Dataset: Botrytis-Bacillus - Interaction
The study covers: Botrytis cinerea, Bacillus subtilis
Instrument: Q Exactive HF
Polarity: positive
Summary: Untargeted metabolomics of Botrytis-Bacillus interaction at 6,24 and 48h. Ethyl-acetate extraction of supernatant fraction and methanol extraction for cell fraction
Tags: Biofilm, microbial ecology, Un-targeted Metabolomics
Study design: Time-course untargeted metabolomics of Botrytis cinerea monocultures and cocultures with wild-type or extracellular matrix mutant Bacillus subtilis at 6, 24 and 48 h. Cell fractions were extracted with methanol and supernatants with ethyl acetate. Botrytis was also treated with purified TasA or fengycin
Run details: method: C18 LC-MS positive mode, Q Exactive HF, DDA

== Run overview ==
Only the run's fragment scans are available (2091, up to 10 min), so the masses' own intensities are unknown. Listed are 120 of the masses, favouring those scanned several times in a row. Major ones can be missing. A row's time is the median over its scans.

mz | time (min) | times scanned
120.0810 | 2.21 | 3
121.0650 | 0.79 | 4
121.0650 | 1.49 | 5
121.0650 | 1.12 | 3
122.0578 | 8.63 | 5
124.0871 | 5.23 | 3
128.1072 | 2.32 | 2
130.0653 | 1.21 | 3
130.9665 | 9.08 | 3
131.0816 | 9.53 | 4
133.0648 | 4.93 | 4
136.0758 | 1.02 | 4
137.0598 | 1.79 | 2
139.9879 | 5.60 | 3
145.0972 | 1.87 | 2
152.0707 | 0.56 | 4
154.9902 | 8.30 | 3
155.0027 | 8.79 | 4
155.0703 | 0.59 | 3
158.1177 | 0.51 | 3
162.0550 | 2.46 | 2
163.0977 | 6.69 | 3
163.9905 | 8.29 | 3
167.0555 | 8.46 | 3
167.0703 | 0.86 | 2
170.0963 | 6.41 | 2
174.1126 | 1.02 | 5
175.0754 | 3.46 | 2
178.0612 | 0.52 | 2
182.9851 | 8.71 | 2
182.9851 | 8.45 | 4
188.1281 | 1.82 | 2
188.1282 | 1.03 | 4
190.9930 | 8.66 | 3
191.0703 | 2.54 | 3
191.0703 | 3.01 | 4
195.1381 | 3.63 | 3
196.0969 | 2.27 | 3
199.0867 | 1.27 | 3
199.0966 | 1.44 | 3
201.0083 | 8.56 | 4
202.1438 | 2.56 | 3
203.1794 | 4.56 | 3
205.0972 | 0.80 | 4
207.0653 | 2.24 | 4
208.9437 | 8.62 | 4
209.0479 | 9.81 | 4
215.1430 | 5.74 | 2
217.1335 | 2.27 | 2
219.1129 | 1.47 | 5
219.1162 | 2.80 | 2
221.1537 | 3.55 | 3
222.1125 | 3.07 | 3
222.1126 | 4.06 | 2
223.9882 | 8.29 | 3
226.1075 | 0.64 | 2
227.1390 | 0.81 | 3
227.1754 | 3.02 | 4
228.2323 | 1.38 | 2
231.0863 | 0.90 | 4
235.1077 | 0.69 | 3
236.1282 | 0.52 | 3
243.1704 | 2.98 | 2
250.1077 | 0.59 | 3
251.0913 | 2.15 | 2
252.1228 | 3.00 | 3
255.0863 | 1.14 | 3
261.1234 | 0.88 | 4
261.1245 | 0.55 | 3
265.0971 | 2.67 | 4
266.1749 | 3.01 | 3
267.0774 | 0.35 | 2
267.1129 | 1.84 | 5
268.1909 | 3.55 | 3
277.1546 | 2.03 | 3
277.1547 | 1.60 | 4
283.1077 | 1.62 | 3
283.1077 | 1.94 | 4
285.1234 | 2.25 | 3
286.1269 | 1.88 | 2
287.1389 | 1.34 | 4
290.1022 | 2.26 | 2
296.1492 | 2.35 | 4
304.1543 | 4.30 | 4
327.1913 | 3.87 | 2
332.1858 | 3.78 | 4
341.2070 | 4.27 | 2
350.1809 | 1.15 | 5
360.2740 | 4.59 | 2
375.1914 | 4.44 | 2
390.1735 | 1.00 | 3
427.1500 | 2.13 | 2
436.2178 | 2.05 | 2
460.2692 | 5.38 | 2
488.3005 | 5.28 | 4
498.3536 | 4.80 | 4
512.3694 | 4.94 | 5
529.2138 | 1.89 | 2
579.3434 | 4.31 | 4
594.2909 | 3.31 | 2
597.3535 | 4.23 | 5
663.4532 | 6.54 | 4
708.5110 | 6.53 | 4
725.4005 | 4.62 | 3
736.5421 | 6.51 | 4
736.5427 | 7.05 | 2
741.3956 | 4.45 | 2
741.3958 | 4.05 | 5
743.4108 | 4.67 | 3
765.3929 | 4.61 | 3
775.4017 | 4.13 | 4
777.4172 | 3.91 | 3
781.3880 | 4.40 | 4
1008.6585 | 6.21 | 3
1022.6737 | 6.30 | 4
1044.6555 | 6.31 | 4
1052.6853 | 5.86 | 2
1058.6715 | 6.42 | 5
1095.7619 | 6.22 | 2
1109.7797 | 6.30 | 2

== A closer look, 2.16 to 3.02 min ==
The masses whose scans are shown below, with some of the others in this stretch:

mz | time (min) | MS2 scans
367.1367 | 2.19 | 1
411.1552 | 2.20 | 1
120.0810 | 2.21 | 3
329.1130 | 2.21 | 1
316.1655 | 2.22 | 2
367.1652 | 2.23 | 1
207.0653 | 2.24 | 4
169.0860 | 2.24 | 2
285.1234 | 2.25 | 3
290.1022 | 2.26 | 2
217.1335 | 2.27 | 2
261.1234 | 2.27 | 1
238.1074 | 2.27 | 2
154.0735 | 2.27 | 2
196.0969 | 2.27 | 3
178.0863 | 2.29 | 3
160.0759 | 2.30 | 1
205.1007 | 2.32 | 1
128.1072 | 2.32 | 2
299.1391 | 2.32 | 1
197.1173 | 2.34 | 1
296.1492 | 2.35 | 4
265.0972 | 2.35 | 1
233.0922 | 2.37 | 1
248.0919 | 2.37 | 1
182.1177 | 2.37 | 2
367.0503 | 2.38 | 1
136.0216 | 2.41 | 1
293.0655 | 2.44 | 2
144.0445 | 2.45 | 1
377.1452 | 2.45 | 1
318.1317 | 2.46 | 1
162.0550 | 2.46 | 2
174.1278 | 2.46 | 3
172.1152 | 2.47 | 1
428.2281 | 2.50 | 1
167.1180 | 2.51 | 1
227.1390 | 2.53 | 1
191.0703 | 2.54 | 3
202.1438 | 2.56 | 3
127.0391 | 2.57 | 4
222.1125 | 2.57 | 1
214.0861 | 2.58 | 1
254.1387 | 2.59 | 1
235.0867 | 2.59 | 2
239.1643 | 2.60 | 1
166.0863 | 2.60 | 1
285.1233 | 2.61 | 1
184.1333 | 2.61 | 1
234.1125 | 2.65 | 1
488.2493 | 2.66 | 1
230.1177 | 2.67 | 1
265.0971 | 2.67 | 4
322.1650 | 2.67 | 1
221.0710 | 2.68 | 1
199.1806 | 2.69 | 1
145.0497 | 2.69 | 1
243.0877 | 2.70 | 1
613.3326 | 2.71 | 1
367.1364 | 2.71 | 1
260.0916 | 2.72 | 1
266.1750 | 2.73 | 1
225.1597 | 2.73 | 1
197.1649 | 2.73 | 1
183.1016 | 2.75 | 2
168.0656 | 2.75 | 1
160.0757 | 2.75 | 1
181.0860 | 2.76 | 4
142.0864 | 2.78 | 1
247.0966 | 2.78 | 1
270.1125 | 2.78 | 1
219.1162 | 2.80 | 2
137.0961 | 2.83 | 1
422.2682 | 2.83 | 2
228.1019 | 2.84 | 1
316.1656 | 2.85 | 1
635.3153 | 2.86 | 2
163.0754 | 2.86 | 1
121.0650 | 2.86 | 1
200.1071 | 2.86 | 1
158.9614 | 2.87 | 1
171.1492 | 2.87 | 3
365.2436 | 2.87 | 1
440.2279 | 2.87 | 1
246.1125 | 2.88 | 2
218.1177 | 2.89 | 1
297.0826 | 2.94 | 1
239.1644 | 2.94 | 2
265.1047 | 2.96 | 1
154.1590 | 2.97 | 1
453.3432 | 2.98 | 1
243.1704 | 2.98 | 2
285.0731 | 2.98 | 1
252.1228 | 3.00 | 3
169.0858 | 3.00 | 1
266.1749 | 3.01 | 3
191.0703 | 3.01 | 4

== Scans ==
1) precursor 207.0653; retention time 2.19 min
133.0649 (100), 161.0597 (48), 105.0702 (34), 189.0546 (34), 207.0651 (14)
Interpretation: Ion C11H11O4+, likely [M+H]+ of C11H10O4; structure open.
Peaks: m/z 105.0702 C8H9+; m/z 133.0649 C9H9O+ loss of C2H2O3; m/z 161.0597 C10H9O2+ loss of CH2O2; m/z 189.0546 C11H9O3+ loss of H2O; m/z 207.0651 C11H11O4+ (precursor)

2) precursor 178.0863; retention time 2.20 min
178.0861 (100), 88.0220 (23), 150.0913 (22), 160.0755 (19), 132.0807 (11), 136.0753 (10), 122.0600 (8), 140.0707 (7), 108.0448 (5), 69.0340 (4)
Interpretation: The ion is C10H12NO2+.
Peaks: m/z 69.0340 C4H5O+; m/z 108.0448 C6H6NO+ loss of C4H6O; m/z 122.0600 C7H8NO+ loss of C3H4O; m/z 132.0807 C9H10N+ loss of CH2O2; m/z 136.0753 C8H10NO+ loss of C2H2O; m/z 140.0707 C7H10NO2+ loss of C3H2; m/z 150.0913 C9H12NO+ loss of CO; m/z 160.0755 C10H10NO+ loss of H2O; m/z 178.0861 C10H12NO2+ (precursor)

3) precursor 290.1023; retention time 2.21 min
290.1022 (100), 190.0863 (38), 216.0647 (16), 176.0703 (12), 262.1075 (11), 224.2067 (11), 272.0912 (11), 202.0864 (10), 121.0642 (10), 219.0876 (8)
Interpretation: The ion is C15H16NO5+.
Peaks: m/z 121.0642 C8H9O+; m/z 176.0703 C10H10NO2+; m/z 190.0863 C11H12NO2+; m/z 202.0864 C12H12NO2+ loss of C3H4O3; m/z 262.1075 C14H16NO4+ loss of CO; m/z 272.0912 C15H14NO4+ loss of H2O; m/z 290.1022 C15H16NO5+ (precursor)

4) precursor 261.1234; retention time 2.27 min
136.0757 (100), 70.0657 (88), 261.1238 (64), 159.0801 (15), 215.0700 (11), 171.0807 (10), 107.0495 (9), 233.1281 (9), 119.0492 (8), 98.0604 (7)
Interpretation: Formula C14H16N2O3, ion [M+H]+. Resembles cyclo(tyrosyl-prolyl) (O=C1C(Cc2ccc(O)cc2)N=C(O)C2CCCN12) but not peak for peak; possibly an isomer. Compound class: Carboxylic acids and derivatives.
Peaks: m/z 70.0657 C4H8N+; m/z 98.0604 C5H8NO+; m/z 107.0495 C7H7O+; m/z 119.0492 C8H7O+; m/z 136.0757 C8H10NO+; m/z 233.1281 C13H17N2O2+ loss of CO; m/z 261.1238 C14H17N2O3+ (precursor)

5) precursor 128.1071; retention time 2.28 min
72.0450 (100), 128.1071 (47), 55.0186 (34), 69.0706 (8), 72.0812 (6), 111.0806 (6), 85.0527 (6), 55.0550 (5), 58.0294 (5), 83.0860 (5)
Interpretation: The ion is C7H14NO+. Likely class: Carboxylic acids and derivatives. Possibly formed in the source.
Peaks: m/z 55.0186 C3H3O+ loss of C4H11N; m/z 55.0550 C4H7+ loss of C3H7NO; m/z 58.0294 C2H4NO+ loss of C5H10; m/z 69.0706 C5H9+ loss of C2H5NO; m/z 72.0450 C3H6NO+ loss of C4H8; m/z 72.0812 C4H10N+ loss of C3H4O; m/z 83.0860 C6H11+ loss of CH3NO; m/z 111.0806 C7H11O+ loss of NH3; m/z 128.1071 C7H14NO+ (precursor)

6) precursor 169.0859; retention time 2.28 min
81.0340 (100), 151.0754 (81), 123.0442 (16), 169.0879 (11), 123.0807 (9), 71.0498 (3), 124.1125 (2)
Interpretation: Ion C9H13O3+, likely [M+H]+ of C9H12O3; structure open.
Peaks: m/z 81.0340 C5H5O+ loss of C4H8O2; m/z 123.0442 C7H7O2+ loss of C2H6O; m/z 123.0807 C8H11O+ loss of CH2O2; m/z 151.0754 C9H11O2+ loss of H2O; m/z 169.0879 C9H13O3+ (precursor)
Ranked candidates for C9H12O3 [M+H]+: Furfuryl butyrate, CCCC(=O)OCc1ccco1 0.34; none of these 0.66

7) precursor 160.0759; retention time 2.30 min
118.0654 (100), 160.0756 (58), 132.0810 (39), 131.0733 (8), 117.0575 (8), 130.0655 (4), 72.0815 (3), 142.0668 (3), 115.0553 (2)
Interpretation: Indole-3-acetaldehyde, C10H9NO, [M+H]+, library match (level 2). SMILES O=CCc1c[nH]c2ccccc12 Regioisomers cannot be ruled out by MS2. Compound class: Organoheterocyclic compounds > Indoles and derivatives.
Peaks: m/z 115.0553 C9H7+ loss of CH3NO; m/z 118.0654 C8H8N+ loss of C2H2O; m/z 130.0655 C9H8N+ indolylmethyl (quinolinium); m/z 132.0810 C9H10N+ loss of CO; m/z 160.0756 C10H10NO+ (precursor)

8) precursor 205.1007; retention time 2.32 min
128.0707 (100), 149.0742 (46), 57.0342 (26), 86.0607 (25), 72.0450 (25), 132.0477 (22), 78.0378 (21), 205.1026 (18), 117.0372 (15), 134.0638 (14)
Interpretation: Ion C8H17N2O2S+, likely [M+H]+ of C8H16N2O2S; structure open. Likely class: Carboxylic acids and derivatives.
Peaks: m/z 57.0342 C3H5O+; m/z 72.0450 C3H6NO+; m/z 78.0378 C2H8NS+; m/z 86.0607 C4H8NO+; m/z 117.0372 C5H9OS+ loss of C3H8N2O; m/z 128.0707 C6H10NO2+ loss of C2H7NS; m/z 132.0477 C5H10NOS+ loss of C3H7NO; m/z 134.0638 C5H12NOS+ loss of C3H5NO; m/z 149.0742 C5H13N2OS+ loss of C3H4O; m/z 205.1026 C8H17N2O2S+ (precursor)
Ranked candidates for C8H16N2O2S [M+H]+: CCC(=O)NCCC(=O)NCCS (in silico) 0.10; none of these 0.90

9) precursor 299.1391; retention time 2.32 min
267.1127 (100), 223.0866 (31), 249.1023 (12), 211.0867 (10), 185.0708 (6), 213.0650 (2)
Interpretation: Ion C17H19N2O3+, likely [M+H]+ of C17H18N2O3; structure open. Likely class: Harmala alkaloids.
Peaks: m/z 185.0708 C11H9N2O+; m/z 211.0867 C13H11N2O+ loss of C4H8O2; m/z 223.0866 C14H11N2O+ loss of C3H8O2; m/z 249.1023 C16H13N2O+; m/z 267.1127 C16H15N2O2+ loss of CH4O

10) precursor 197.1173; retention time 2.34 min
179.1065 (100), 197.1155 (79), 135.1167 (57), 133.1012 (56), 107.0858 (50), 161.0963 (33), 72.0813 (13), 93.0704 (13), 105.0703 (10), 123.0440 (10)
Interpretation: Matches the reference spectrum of Loliolide. Formula C11H16O3, ion [M+H]+, structure CC1(C)CC(O)CC2(C)OC(=O)C=C12. Class: Organoheterocyclic compounds / Benzofurans.
Peaks: m/z 93.0704 C7H9+; m/z 105.0703 C8H9+ loss of C3H8O3; m/z 107.0858 C8H11+ loss of C3H6O3; m/z 123.0440 C7H7O2+ loss of C4H10O; m/z 133.1012 C10H13+ loss of CH2O2 + H2O; m/z 135.1167 C10H15+ loss of CH2O3; m/z 161.0963 C11H13O+ loss of 2 H2O; m/z 179.1065 C11H15O2+ loss of H2O; m/z 197.1155 C11H17O3+ (precursor)

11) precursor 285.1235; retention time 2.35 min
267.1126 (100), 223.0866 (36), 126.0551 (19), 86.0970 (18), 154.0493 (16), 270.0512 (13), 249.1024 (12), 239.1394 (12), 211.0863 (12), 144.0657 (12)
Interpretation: Ion C16H17N2O3+, likely [M+H]+ of C16H16N2O3; structure open.
Peaks: m/z 126.0551 C6H8NO2+; m/z 144.0657 C6H10NO3+; m/z 154.0493 C7H8NO3+; m/z 211.0863 C13H11N2O+ loss of C3H6O2; m/z 223.0866 C14H11N2O+ loss of C2H6O2; m/z 249.1024 C16H13N2O+ loss of 2 H2O; m/z 267.1126 C16H15N2O2+ loss of H2O
Ranked candidates for C16H16N2O3 [M+H]+: Fusarindole D, O=C(CCC(O)CO)c1nccc2c1[nH]c1ccccc12 0.24; Fusarindole E, O=C(c1nccc2c1[nH]c1ccccc12)C(O)CCCO 0.06; O=C(CCCC(O)O)c1nccc2c1[nH]c1ccccc12 (in silico) 0.04; O=C(CCCCO)c1nccc2c1[nH]c1ccc(O)cc12 0.04; none of these 0.62

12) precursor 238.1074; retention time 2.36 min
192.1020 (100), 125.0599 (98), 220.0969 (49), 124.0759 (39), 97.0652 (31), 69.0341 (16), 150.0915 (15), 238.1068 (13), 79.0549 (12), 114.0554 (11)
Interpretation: Ion C12H16NO4+, likely [M+H]+ of C12H15NO4; structure open.
Peaks: m/z 69.0341 C4H5O+; m/z 79.0549 C6H7+; m/z 97.0652 C6H9O+; m/z 114.0554 C5H8NO2+; m/z 124.0759 C7H10NO+; m/z 125.0599 C7H9O2+; m/z 150.0915 C9H12NO+ loss of C3H4O3; m/z 192.1020 C11H14NO2+ loss of CH2O2; m/z 220.0969 C12H14NO3+ loss of H2O; m/z 238.1068 C12H16NO4+ (precursor)

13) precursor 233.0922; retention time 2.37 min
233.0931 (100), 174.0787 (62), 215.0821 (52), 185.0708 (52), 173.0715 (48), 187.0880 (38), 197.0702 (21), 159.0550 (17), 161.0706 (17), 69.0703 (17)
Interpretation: The ion is C12H13N2O3+.
Peaks: m/z 69.0703 C5H9+; m/z 159.0550 C9H7N2O+ loss of C3H6O2; m/z 161.0706 C9H9N2O+ loss of C3H4O2; m/z 173.0715 C10H9N2O+ loss of C2H4O2; m/z 174.0787 C10H10N2O+•; m/z 185.0708 C11H9N2O+ loss of CH4O2; m/z 215.0821 C12H11N2O2+ loss of H2O; m/z 233.0931 C12H13N2O3+ (precursor)
Ranked candidates for C12H14N2O4 [M+H-H2O]+: 2-(furan-2-yl)-5-(2S,3S,4-trihydroxybutyl)pyrazine, OCC(O)C(O)Cc1cnc(-c2ccco2)cn1 0.16; 2-(furan-2-yl)-6-(2S,3S,4-trihydroxybutyl)pyrazine, OCC(O)C(O)Cc1cncc(-c2ccco2)n1 0.09; OCC(O)C(O)C(O)c1cnc2ccccc2n1 0.05; none of these 0.70

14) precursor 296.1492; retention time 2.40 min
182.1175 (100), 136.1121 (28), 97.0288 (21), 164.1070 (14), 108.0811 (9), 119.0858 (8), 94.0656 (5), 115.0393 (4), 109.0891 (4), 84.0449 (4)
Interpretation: The ion is C15H22NO5+.
Peaks: m/z 94.0656 C6H8N+; m/z 97.0288 C5H5O2+; m/z 108.0811 C7H10N+; m/z 115.0393 C5H7O3+; m/z 119.0858 C9H11+; m/z 136.1121 C9H14N+; m/z 164.1070 C10H14NO+; m/z 182.1175 C10H16NO2+

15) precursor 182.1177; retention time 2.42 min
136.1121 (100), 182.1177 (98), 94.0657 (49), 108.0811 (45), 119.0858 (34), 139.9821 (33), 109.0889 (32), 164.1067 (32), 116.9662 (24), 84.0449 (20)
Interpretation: The ion is C10H16NO2+.
Peaks: m/z 84.0449 C4H6NO+ loss of C6H10O; m/z 94.0657 C6H8N+ loss of C4H8O2; m/z 108.0811 C7H10N+ loss of C3H6O2; m/z 119.0858 C9H11+ loss of CH5NO2; m/z 136.1121 C9H14N+ loss of CH2O2; m/z 164.1067 C10H14NO+ loss of H2O; m/z 182.1177 C10H16NO2+ (precursor)

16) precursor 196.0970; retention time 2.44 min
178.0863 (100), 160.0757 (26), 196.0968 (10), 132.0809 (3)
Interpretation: Ion C10H14NO3+, likely [M+H]+ of C10H13NO3; structure open.
Peaks: m/z 160.0757 C10H10NO+ loss of 2 H2O; m/z 178.0863 C10H12NO2+ loss of H2O; m/z 196.0968 C10H14NO3+ (precursor)
Ranked candidates for C10H13NO3 [M+H]+: CCCNc1c(O)cccc1C(=O)O 0.10; 2-(4-hydroxyanilino)butanoic acid, CCC(Nc1ccc(O)cc1)C(=O)O 0.04; none of these 0.86

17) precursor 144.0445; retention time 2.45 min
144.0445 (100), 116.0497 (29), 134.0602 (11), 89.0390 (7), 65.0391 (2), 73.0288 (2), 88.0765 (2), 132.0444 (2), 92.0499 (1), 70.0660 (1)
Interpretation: The ion is C9H6NO+.
Peaks: m/z 89.0390 C7H5+ loss of C2HNO; m/z 116.0497 C8H6N+ loss of CO; m/z 144.0445 C9H6NO+ (precursor)

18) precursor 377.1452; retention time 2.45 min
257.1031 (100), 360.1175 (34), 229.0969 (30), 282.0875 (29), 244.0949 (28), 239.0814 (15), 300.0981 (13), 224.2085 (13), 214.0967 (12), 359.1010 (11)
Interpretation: [M+H]+ of C17H20N4O6, probably Riboflavin, Cc1cc2nc3c(=O)[nH]c(=O)nc-3n(CC(O)C(O)C(O)CO)c2cc1C. Likely class: Pteridines and derivatives.
Peaks: m/z 229.0969 C13H13N2O2+; m/z 239.0814 C14H11N2O2+; m/z 244.0949 C11H16O6+•; m/z 282.0875 C15H12N3O3+; m/z 300.0981 C15H14N3O4+ loss of C2H7NO2
Ranked candidates for C17H20N4O6 [M+H]+: Riboflavin, Cc1cc2nc3c(=O)[nH]c(=O)nc-3n(CC(O)C(O)C(O)CO)c2cc1C 0.79; none of these 0.21

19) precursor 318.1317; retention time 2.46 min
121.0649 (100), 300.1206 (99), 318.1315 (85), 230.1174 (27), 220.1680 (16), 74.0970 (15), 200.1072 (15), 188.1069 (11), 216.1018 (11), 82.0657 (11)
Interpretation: The ion is C15H21NNaO5+. Another ion of the same compound would help confirm this.
Peaks: m/z 74.0970 C4H12N+; m/z 82.0657 C5H8N+; m/z 121.0649 C8H9O+; m/z 188.1069 C12H14NO+; m/z 200.1072 C13H14NO+; m/z 216.1018 C13H14NO2+; m/z 230.1174 C14H16NO2+; m/z 300.1206 C15H19NNaO4+ loss of H2O; m/z 318.1315 C15H21NNaO5+ (precursor)

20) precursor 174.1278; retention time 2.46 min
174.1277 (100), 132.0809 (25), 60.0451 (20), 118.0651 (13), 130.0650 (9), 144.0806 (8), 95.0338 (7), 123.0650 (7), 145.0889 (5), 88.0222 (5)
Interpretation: Ion C12H16N+, likely [M+H]+ of C12H15N; structure open.
Peaks: m/z 118.0651 C8H8N+ loss of C4H8; m/z 130.0650 C9H8N+ loss of C3H8; m/z 132.0809 C9H10N+ loss of C3H6; m/z 144.0806 C10H10N+ loss of C2H6; m/z 145.0889 C10H11N+•; m/z 174.1277 C12H16N+ (precursor)
Ranked candidates for C12H15N [M+H]+: 2,2,4-Trimethyl-1,2-dihydroquinoline, CC1=CC(C)(C)Nc2ccccc21 0.29; none of these 0.71

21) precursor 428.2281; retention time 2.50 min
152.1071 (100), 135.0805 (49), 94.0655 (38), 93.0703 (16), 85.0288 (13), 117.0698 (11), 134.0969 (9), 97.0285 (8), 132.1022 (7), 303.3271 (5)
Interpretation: Tentative composition C21H34NO8+. The call may need more than this one scan.
Peaks: m/z 85.0288 C4H5O2+; m/z 93.0703 C7H9+; m/z 97.0285 C5H5O2+; m/z 117.0698 C9H9+; m/z 135.0805 C9H11O+; m/z 152.1071 C9H14NO+

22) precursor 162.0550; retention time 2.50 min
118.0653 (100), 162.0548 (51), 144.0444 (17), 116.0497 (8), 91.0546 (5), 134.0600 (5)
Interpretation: [M+H]+, C9H7NO2, O=C(O)c1c[nH]c2ccccc12, Indole-3-carboxylic acid [level 2] Isomers are not excluded. Compound class: Organoheterocyclic compounds > Indoles and derivatives.
Peaks: m/z 91.0546 C7H7+ loss of C2HNO2; m/z 116.0497 C8H6N+ loss of CH2O2; m/z 118.0653 C8H8N+ loss of CO2; m/z 134.0600 C8H8NO+ loss of CO; m/z 144.0444 C9H6NO+ loss of H2O; m/z 162.0548 C9H8NO2+ (precursor)

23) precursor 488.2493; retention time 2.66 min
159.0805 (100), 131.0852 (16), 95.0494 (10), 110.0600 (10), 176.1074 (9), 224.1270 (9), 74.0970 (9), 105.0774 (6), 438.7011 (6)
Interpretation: Low-mass fragments fit 131.0852 C10H11+, 110.0600 C6H8NO+, 95.0494 C6H7O+, 74.0970 C4H12N+.

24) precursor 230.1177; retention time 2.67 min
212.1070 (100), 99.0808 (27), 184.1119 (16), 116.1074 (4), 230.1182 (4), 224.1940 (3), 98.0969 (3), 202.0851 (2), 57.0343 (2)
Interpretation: Ion C14H16NO2+, likely [M+H]+ of C14H15NO2; structure open.
Peaks: m/z 99.0808 C6H11O+; m/z 184.1119 C13H14N+ loss of CH2O2; m/z 212.1070 C14H14NO+ loss of H2O; m/z 230.1182 C14H16NO2+ (precursor)

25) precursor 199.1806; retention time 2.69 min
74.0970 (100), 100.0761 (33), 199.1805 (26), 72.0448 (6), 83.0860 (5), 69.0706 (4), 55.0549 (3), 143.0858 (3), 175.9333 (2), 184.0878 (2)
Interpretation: Ion C11H23N2O+, likely [M+H]+ of C11H22N2O; structure open. Likely class: Organic carbonic acids and derivatives.
Peaks: m/z 72.0448 C3H6NO+; m/z 74.0970 C4H12N+; m/z 83.0860 C6H11+; m/z 100.0761 C5H10NO+ loss of C6H13N; m/z 199.1805 C11H23N2O+ (precursor)
Ranked candidates for C11H22N2O [M+H]+: 3-cyclohexyl-1,1-diethylurea, CCN(CC)C(=O)NC1CCCCC1 0.20; none of these 0.80

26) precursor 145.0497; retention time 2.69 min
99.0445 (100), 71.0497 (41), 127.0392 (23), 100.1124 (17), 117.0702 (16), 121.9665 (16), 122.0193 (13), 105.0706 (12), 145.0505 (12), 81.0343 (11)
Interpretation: The ion is C6H9O4+. Possibly formed in the source.
Peaks: m/z 71.0497 C4H7O+ loss of C2H2O3; m/z 81.0343 C5H5O+ loss of CH2O2 + H2O; m/z 99.0445 C5H7O2+ loss of CH2O2; m/z 127.0392 C6H7O3+ loss of H2O; m/z 145.0505 C6H9O4+ (precursor)

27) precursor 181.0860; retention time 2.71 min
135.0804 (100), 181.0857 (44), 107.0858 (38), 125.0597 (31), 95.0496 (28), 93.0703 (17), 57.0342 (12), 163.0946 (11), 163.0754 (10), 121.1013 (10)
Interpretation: The ion is C10H13O3+.
Peaks: m/z 57.0342 C3H5O+; m/z 93.0703 C7H9+ loss of C3H4O3; m/z 95.0496 C6H7O+ loss of C4H6O2; m/z 107.0858 C8H11+ loss of C2H2O3; m/z 125.0597 C7H9O2+ loss of C3H4O; m/z 135.0804 C9H11O+ loss of CH2O2; m/z 163.0754 C10H11O2+ loss of H2O; m/z 181.0857 C10H13O3+ (precursor)

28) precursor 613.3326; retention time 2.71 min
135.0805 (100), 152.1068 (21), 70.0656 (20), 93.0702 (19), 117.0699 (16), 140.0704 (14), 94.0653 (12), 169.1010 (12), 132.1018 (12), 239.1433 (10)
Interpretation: Low-mass fragments fit 169.1010 C13H13+, 135.0805 C9H11O+, 132.1018 C6H14NO2+, 117.0699 C9H9+, 94.0653 C6H8N+, 93.0702 C7H9+, 70.0656 C4H8N+.

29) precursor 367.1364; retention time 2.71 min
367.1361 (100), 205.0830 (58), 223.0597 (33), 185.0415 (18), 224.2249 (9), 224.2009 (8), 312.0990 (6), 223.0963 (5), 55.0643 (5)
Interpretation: Tentatively Dihydroconiferin, COc1cc(CCCO)ccc1OC1OC(CO)C(O)C(O)C1O or a related isomer (C16H24O8, [M+Na]+).
Peaks: m/z 185.0415 C6H10NaO5+; m/z 205.0830 C10H14NaO3+; m/z 223.0597 C11H11O5+; m/z 223.0963 C12H15O4+; m/z 367.1361 C16H24NaO8+ (precursor)
Ranked candidates for C16H24O8 [M+Na]+: Dihydroconiferin, COc1cc(CCCO)ccc1OC1OC(CO)C(O)C(O)C1O 0.34; none of these 0.66

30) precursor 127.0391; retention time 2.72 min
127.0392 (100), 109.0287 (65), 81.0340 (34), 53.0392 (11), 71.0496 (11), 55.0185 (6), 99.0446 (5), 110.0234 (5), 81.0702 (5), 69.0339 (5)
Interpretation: The ion is C6H7O3+.
Peaks: m/z 53.0392 C4H5+ loss of C2H2O3; m/z 55.0185 C3H3O+ loss of C3H4O2; m/z 69.0339 C4H5O+ loss of C2H2O2; m/z 71.0496 C4H7O+ loss of C2O2; m/z 81.0340 C5H5O+ loss of CH2O2; m/z 99.0446 C5H7O2+ loss of CO; m/z 109.0287 C6H5O2+ loss of H2O; m/z 127.0392 C6H7O3+ (precursor)

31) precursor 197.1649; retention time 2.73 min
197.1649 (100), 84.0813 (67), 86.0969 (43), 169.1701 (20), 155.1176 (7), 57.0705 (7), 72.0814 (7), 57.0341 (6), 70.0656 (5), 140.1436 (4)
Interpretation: Ion C11H21N2O+, likely [M+H]+ of C11H20N2O; structure open.
Peaks: m/z 57.0341 C3H5O+; m/z 57.0705 C4H9+; m/z 70.0656 C4H8N+; m/z 72.0814 C4H10N+; m/z 84.0813 C5H10N+; m/z 86.0969 C5H12N+; m/z 140.1436 C9H18N+ loss of C2H3NO; m/z 155.1176 C8H15N2O+ loss of C3H6; m/z 169.1701 C10H21N2+ loss of CO; m/z 197.1649 C11H21N2O+ (precursor)

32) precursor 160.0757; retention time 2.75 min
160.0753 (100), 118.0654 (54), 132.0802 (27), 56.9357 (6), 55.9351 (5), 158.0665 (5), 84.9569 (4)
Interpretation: Ion C10H10NO+, likely [M+H]+ of C10H9NO; structure open. A better scan would help confirm this.
Peaks: m/z 118.0654 C8H8N+ loss of C2H2O; m/z 132.0802 C9H10N+ loss of CO; m/z 160.0753 C10H10NO+ (precursor)
Ranked candidates for C10H9NO [M+H]+: Indole-3-acetaldehyde, O=CCc1c[nH]c2ccccc12 0.32; none of these 0.68

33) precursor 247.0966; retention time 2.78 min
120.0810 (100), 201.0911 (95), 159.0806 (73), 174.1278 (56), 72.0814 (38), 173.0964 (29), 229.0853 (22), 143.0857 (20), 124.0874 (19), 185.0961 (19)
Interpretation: Neutral losses: H2O to 229.0853, CH2O2 to 201.0911, C2H2O3 to 173.0964. Low-mass fragments fit 143.0857 C11H11+, 124.0874 C6H10N3+, 72.0814 C4H10N+.

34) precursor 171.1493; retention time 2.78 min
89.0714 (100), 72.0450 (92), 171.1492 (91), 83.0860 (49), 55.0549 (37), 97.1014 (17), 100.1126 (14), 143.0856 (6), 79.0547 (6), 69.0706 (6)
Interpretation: Ion C9H19N2O+, likely [M+H]+ of C9H18N2O; structure open.
Peaks: m/z 55.0549 C4H7+; m/z 69.0706 C5H9+; m/z 72.0450 C3H6NO+ loss of C6H13N; m/z 79.0547 C6H7+; m/z 83.0860 C6H11+ loss of C3H8N2O; m/z 89.0714 C3H9N2O+ loss of C6H10; m/z 97.1014 C7H13+ loss of C2H6N2O; m/z 100.1126 C6H14N+ loss of C3H5NO; m/z 171.1492 C9H19N2O+ (precursor)
Ranked candidates for C9H18N2O [M+H]+: 3-Cyclohexyl-1,1-dimethylurea, CN(C)C(=O)NC1CCCCC1 0.48; none of these 0.52

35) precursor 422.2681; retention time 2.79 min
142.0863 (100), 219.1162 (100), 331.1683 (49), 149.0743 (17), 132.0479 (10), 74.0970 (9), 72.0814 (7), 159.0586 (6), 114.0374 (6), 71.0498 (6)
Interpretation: Tentative formulas, best first: C19H40N3O5S+, score 0.38. Low-mass fragments fit 142.0863 C7H12NO2+, 74.0970 C4H12N+, 72.0814 C4H10N+, 71.0498 C4H7O+.

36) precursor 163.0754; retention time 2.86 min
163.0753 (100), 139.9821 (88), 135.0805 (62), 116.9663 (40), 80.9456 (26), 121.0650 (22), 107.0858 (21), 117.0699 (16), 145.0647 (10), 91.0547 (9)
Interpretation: The ion is C10H11O2+. A better scan would help confirm this.

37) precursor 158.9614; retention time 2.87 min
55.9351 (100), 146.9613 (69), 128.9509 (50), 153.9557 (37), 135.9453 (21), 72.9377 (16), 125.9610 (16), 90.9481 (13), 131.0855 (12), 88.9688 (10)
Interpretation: Reads as salt cluster ion.

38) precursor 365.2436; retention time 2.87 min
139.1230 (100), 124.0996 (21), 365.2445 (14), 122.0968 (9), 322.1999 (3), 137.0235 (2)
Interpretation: The ion is C20H33N2O4+.
Peaks: m/z 122.0968 C8H12N+; m/z 139.1230 C8H15N2+; m/z 365.2445 C20H33N2O4+ (precursor)

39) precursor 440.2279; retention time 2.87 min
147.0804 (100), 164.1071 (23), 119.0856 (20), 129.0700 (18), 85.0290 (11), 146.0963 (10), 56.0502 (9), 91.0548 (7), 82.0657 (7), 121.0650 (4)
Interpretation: Tentative composition C22H34NO8+.
Peaks: m/z 56.0502 C3H6N+; m/z 82.0657 C5H8N+; m/z 85.0290 C4H5O2+; m/z 91.0548 C7H7+; m/z 119.0856 C9H11+; m/z 121.0650 C8H9O+; m/z 129.0700 C10H9+; m/z 146.0963 C10H12N+; m/z 147.0804 C10H11O+; m/z 164.1071 C10H14NO+

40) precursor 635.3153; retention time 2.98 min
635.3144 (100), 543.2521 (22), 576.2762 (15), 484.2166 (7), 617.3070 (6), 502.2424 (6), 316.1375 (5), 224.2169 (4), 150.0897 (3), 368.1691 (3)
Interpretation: Neutral losses: H2O to 617.3070.

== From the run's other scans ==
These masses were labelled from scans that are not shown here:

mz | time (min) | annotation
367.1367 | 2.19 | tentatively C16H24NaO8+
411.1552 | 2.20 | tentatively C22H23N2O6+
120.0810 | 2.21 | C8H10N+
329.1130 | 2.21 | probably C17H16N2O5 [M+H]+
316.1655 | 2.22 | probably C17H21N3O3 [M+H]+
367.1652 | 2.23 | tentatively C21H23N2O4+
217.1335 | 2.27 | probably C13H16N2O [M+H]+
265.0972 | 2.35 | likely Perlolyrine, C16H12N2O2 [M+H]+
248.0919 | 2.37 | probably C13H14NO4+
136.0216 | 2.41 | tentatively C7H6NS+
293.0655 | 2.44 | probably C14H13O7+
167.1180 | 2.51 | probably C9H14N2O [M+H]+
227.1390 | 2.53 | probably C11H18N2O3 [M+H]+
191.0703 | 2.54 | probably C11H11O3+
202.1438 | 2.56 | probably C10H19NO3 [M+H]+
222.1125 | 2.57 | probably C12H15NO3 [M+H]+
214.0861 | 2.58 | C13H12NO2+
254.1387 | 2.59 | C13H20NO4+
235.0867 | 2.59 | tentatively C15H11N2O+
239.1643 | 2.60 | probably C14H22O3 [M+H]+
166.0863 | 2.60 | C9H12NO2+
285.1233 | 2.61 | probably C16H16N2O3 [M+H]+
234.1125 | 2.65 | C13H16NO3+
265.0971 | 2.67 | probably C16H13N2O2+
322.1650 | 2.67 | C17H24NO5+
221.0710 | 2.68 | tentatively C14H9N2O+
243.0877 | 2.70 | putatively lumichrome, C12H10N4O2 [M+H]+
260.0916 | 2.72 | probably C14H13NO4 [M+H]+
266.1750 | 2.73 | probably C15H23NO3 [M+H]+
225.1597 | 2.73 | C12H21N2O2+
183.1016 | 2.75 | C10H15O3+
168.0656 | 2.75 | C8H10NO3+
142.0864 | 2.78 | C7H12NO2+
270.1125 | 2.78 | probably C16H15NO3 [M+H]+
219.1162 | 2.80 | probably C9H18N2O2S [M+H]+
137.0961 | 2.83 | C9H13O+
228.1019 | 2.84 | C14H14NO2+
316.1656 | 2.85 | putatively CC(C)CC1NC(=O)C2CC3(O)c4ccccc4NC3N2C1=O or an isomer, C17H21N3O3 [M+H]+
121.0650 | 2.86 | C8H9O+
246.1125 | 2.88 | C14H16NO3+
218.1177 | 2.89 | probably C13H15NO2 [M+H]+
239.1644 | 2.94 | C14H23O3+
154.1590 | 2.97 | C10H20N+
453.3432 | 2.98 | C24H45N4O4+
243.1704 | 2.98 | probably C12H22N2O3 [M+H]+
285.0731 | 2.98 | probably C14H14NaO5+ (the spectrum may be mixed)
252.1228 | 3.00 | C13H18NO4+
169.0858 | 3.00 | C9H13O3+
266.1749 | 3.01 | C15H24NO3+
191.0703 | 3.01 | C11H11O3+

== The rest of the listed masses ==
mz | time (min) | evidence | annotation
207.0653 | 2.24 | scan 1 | probably C11H10O4 [M+H]+
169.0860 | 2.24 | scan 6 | probably C9H12O3 [M+H]+
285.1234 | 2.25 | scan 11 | probably C16H16N2O3 [M+H]+
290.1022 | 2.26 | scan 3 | C15H16NO5+
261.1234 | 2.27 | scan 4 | tentatively cyclo(tyrosyl-prolyl) or an isomer, C14H16N2O3 [M+H]+
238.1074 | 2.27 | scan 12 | probably C12H15NO4 [M+H]+
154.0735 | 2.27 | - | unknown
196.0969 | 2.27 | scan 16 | probably C10H13NO3 [M+H]+
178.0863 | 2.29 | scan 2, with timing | probably [M+H-H2O]+ of the molecule that gives 196.0969 (C10H13NO3)
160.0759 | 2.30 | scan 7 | putatively Indole-3-acetaldehyde, C10H9NO [M+H]+
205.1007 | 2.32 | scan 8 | probably C8H16N2O2S [M+H]+
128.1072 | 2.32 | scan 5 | C7H14NO+
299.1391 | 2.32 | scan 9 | probably C17H18N2O3 [M+H]+
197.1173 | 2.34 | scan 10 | putatively Loliolide, C11H16O3 [M+H]+
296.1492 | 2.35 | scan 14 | C15H22NO5+
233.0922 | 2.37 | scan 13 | C12H13N2O3+
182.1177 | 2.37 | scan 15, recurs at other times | C10H16NO2+ (perhaps background, or a peak's tail)
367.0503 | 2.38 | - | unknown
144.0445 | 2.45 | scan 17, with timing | probably [M+H-H2O]+ of the molecule that gives 162.0550 (putatively Indole-3-carboxylic acid)
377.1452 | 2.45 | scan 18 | likely Riboflavin, C17H20N4O6 [M+H]+
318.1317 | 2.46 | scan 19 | probably C15H21NNaO5+
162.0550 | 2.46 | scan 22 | putatively Indole-3-carboxylic acid, C9H7NO2 [M+H]+
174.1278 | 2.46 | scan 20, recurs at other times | probably C12H15N [M+H]+ (perhaps background, or a peak's tail)
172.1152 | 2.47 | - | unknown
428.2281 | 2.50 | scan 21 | tentatively C21H34NO8+
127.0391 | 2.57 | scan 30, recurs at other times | C6H7O3+ (perhaps background, or a peak's tail)
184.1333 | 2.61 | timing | probably [M+H-H2O]+ of the molecule that gives 202.1438 (C10H19NO3)
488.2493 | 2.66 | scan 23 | unknown
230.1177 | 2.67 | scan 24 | probably C14H15NO2 [M+H]+
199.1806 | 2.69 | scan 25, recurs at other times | probably C11H22N2O [M+H]+ (perhaps background, or a peak's tail)
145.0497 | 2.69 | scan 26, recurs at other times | C6H9O4+ (perhaps background, or a peak's tail)
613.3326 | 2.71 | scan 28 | unknown
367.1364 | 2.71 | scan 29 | tentatively Dihydroconiferin or an isomer, C16H24O8 [M+Na]+
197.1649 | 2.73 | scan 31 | probably C11H20N2O [M+H]+
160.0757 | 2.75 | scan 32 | probably C10H9NO [M+H]+
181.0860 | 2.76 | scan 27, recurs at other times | C10H13O3+ (perhaps background, or a peak's tail)
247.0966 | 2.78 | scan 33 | unknown
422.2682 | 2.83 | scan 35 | unknown
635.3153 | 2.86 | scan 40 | unknown
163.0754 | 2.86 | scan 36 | probably C10H11O2+
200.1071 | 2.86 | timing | probably [M+H-H2O]+ of the molecule that gives 218.1177 (C13H15NO2)
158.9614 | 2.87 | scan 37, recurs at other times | probably a salt cluster ion (perhaps background, or a peak's tail)
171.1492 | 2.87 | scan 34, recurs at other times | probably C9H18N2O [M+H]+ (perhaps background, or a peak's tail)
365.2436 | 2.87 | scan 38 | C20H33N2O4+
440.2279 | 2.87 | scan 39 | tentatively C22H34NO8+
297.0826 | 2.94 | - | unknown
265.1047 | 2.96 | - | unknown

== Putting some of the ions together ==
- At 2.27 min, 2 masses probably come from one molecule, C10H13NO3: 196.0969 [M+H]+ and 178.0863 [M+H-H2O]+.
- At 2.46 min, 2 masses probably come from one molecule, putatively Indole-3-carboxylic acid (C9H7NO2): 162.0550 [M+H]+ and 144.0445 [M+H-H2O]+.
- At 2.56 min, 2 masses probably come from one molecule, C10H19NO3: 202.1438 [M+H]+ and 184.1333 [M+H-H2O]+.
- At 2.89 min, 2 masses probably come from one molecule, C13H15NO2: 218.1177 [M+H]+ and 200.1071 [M+H-H2O]+.